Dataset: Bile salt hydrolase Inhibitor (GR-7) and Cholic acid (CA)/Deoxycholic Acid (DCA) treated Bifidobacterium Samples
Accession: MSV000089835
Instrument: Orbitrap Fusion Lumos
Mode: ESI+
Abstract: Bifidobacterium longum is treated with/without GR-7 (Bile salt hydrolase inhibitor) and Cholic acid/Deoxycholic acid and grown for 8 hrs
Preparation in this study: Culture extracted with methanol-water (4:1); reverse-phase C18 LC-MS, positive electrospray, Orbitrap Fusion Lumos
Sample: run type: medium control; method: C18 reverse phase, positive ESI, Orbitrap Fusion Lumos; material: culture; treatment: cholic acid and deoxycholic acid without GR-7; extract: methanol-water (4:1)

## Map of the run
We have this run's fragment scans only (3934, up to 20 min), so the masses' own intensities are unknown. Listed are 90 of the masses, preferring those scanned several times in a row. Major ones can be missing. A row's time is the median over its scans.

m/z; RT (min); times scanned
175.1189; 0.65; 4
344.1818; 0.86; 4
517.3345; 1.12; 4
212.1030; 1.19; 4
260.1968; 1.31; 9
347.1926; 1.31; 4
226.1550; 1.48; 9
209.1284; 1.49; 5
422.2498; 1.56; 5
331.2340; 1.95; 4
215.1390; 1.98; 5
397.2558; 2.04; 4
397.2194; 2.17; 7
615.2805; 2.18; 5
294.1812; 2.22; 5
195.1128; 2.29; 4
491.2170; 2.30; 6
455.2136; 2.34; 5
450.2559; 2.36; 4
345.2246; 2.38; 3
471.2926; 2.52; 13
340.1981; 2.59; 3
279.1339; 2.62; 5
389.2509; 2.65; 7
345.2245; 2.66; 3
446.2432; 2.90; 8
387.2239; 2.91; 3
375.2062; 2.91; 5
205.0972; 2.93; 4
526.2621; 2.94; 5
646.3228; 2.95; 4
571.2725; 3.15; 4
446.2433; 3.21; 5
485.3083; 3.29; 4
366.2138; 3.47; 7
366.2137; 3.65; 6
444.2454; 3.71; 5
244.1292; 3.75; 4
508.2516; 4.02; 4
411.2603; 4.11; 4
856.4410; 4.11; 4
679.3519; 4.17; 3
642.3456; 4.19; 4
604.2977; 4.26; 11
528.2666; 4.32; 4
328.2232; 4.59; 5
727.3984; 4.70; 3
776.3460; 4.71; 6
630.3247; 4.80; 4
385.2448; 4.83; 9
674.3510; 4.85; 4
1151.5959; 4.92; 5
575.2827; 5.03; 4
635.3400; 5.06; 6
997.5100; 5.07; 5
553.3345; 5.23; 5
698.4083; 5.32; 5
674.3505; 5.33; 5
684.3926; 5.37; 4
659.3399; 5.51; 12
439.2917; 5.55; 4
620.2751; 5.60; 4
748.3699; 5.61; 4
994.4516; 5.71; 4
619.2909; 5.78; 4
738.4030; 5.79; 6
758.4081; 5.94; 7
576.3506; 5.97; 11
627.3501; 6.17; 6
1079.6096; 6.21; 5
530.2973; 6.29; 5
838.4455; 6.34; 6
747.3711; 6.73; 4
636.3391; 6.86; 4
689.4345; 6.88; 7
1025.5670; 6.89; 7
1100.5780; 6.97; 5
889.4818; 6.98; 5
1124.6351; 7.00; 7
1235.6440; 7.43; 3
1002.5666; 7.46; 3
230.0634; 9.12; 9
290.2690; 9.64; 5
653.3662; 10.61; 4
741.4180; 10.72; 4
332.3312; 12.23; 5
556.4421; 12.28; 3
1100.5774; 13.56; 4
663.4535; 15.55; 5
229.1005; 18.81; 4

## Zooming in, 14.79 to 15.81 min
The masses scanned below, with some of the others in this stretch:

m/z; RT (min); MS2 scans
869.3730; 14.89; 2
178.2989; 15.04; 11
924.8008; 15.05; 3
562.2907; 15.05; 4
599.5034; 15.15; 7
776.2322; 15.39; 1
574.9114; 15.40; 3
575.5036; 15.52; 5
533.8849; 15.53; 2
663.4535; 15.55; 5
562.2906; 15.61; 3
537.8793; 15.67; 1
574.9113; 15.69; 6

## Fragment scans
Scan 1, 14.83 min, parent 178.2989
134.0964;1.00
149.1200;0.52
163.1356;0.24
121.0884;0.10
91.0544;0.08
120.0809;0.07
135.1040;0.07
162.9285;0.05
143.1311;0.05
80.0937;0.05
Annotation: No confident match or formula.

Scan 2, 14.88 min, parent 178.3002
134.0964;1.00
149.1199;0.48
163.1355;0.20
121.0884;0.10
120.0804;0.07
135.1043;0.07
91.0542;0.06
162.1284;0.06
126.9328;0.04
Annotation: Unassigned.

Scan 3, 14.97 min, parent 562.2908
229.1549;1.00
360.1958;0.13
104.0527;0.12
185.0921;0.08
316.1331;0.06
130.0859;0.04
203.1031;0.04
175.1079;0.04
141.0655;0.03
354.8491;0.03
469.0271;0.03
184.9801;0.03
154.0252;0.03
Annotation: Likely formula C24H43N5O8S ([M+H]+, ion C24H44N5O8S+). Estimated probability 0.89.
Fragment ions:
  104.0527 C4H10NS+
  130.0859 C6H12NO2+
  185.0921 C8H13N2O3+
  229.1549 C11H21N2O3+
  316.1331 C13H22N3O4S+
  360.1958 C16H30N3O4S+

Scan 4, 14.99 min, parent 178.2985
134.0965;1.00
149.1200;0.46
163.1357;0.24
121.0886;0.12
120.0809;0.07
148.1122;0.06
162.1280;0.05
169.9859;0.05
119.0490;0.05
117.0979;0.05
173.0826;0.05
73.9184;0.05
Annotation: No confident match or formula.

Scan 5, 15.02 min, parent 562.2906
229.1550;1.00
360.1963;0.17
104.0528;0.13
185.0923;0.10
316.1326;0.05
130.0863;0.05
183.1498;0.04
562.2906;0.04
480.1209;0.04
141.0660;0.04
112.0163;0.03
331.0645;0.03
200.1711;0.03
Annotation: Likely formula C24H43N5O8S ([M+H]+, ion C24H44N5O8S+). A better scan would help confirm this. Estimated probability 0.85.
Fragment ions:
  104.0528 C4H10NS+
  130.0863 C6H12NO2+
  185.0923 C8H13N2O3+
  229.1550 C11H21N2O3+
  316.1326 C13H22N3O4S+
  562.2906 precursor

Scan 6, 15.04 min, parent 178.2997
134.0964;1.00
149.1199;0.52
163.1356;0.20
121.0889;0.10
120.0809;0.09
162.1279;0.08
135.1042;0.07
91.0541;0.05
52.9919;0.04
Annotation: No annotation.

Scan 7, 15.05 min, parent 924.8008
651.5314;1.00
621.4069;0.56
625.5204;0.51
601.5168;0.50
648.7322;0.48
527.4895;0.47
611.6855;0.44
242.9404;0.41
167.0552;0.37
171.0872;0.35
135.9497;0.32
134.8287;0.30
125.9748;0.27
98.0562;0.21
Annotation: Composition C59H106NO6+; not identified further.

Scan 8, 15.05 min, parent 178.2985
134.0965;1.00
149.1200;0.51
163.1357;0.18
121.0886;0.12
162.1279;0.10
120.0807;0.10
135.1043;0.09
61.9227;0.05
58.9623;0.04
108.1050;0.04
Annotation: No annotation.

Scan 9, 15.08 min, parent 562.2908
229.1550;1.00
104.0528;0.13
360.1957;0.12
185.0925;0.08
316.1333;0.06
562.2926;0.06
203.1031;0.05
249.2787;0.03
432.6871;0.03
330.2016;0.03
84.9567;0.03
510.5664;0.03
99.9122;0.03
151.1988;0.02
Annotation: Likely formula C24H43N5O8S ([M+H]+, ion C24H44N5O8S+). Estimated probability 0.88.
Fragment ions:
  104.0528 C4H10NS+
  185.0925 C8H13N2O3+
  203.1031 C8H15N2O4+
  229.1550 C11H21N2O3+
  360.1957 C16H30N3O4S+
  562.2926 precursor

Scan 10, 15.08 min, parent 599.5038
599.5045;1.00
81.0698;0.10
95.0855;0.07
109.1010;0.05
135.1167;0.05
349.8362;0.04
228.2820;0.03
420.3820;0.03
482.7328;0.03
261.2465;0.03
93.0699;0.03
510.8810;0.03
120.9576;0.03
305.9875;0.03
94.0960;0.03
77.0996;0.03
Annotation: Ion formula probably C39H67O4+.

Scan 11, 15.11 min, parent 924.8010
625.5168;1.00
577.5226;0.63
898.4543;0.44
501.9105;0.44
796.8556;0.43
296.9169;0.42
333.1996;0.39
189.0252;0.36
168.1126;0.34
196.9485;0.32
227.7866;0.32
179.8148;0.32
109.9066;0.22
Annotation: Composition C59H106NO6+; not identified further. Much of the strong signal is not assigned to this ion.

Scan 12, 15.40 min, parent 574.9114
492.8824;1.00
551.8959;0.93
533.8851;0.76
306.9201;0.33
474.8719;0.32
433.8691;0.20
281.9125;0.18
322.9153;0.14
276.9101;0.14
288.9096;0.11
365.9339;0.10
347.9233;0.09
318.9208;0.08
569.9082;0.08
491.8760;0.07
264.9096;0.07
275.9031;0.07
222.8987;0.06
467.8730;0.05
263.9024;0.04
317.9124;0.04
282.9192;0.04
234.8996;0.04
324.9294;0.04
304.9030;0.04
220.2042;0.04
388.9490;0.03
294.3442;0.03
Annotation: Likely inorganic or metal-containing ion. Estimated probability 0.80.

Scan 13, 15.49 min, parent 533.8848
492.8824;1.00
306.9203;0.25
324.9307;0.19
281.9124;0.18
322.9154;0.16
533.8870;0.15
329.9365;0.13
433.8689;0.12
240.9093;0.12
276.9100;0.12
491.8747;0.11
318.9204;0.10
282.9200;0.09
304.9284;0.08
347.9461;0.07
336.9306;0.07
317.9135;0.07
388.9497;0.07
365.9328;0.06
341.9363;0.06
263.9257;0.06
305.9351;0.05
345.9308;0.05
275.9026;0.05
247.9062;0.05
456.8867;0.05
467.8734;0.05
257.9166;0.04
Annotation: Likely inorganic or metal-containing ion. Estimated probability 0.80.

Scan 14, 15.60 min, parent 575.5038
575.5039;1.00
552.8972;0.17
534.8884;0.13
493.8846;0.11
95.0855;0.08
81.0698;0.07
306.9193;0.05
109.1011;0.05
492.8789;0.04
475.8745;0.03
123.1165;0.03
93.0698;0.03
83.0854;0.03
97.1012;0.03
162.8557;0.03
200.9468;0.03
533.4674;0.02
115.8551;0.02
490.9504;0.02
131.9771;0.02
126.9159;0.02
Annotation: Likely inorganic or metal-containing ion. Estimated probability 0.80.

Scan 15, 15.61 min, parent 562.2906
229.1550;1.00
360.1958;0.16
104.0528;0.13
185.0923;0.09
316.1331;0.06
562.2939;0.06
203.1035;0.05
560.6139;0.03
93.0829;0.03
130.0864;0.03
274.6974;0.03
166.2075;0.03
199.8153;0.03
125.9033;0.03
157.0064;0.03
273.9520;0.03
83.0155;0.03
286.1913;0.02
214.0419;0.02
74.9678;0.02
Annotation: Likely formula C24H43N5O8S ([M+H]+, ion C24H44N5O8S+). Estimated probability 0.87.
Fragment ions:
  104.0528 C4H10NS+
  185.0923 C8H13N2O3+
  203.1035 C8H15N2O4+
  229.1550 C11H21N2O3+
  316.1331 C13H22N3O4S+
  360.1958 C16H30N3O4S+
  562.2939 precursor

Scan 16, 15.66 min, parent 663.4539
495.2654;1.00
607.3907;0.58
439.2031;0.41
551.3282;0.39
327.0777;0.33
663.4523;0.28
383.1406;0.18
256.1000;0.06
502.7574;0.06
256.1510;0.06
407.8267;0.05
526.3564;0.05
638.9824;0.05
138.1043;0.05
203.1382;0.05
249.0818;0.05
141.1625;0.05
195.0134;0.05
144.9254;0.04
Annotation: Likely Tris(2,4-di-tert-butylphenyl)phosphate, CC(C)(C)c1ccc(OP(=O)(Oc2ccc(C(C)(C)C)cc2C(C)(C)C)Oc2ccc(C(C)(C)C)cc2C(C)(C)C)c(C(C)(C)C)c1 or a close isomer (C42H63O4P, [M+H]+). Estimated probability 0.71.
Ranked candidates for C42H63O4P [M+H]+:
  0.47 Tris(2,4-di-tert-butylphenyl)phosphate, CC(C)(C)c1ccc(OP(=O)(Oc2ccc(C(C)(C)C)cc2C(C)(C)C)Oc2ccc(C(C)(C)C)cc2C(C)(C)C)c(C(C)(C)C)c1
  0.04 tris(3,5-ditert-butylphenyl) phosphate, CC(C)(C)c1cc(OP(=O)(Oc2cc(C(C)(C)C)cc(C(C)(C)C)c2)Oc2cc(C(C)(C)C)cc(C(C)(C)C)c2)cc(C(C)(C)C)c1
  0.49 not listed
Fragment ions:
  327.0777 C18H16O4P+
  383.1406 C22H24O4P+
  439.2031 C26H32O4P+
  495.2654 C30H40O4P+
  551.3282 C34H48O4P+
  607.3907 C38H56O4P+
  663.4523 precursor

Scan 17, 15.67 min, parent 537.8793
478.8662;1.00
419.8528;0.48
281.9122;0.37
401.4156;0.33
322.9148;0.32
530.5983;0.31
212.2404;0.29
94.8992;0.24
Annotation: Likely inorganic or metal-containing ion. Estimated probability 0.65.

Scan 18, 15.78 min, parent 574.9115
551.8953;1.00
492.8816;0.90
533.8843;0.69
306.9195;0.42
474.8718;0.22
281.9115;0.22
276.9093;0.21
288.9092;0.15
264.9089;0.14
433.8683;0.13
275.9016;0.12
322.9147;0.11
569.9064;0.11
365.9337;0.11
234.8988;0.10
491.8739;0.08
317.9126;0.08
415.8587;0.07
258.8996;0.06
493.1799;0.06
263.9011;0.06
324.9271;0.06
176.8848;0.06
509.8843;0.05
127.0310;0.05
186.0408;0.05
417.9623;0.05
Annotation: Likely inorganic or metal-containing ion. Estimated probability 0.80.

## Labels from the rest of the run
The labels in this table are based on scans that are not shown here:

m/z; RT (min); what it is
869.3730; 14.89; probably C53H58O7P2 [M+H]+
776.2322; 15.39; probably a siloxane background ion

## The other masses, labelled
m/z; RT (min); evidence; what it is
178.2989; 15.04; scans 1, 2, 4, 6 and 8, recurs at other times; unlabelled (perhaps background, or a peak's tail)
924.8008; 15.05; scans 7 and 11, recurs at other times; probably C59H106NO6+ (perhaps background, or a peak's tail)
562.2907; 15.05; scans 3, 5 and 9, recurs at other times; probably C24H43N5O8S [M+H]+ (perhaps background, or a peak's tail)
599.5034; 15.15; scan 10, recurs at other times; tentatively C39H67O4+ (perhaps background, or a peak's tail)
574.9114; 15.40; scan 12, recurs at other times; probably an inorganic or metal-containing ion (perhaps background, or a peak's tail)
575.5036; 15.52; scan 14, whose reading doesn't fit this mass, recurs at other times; unlabelled (perhaps background, or a peak's tail)
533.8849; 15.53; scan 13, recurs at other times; probably an inorganic or metal-containing ion (perhaps background, or a peak's tail)
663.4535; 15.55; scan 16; likely Tris(2,4-di-tert-butylphenyl)phosphate or an isomer, C42H63O4P [M+H]+, usually a lab contaminant
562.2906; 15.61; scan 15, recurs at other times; probably C24H43N5O8S [M+H]+ (perhaps background, or a peak's tail)
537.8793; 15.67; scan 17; probably an inorganic or metal-containing ion
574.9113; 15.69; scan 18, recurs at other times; probably an inorganic or metal-containing ion (perhaps background, or a peak's tail)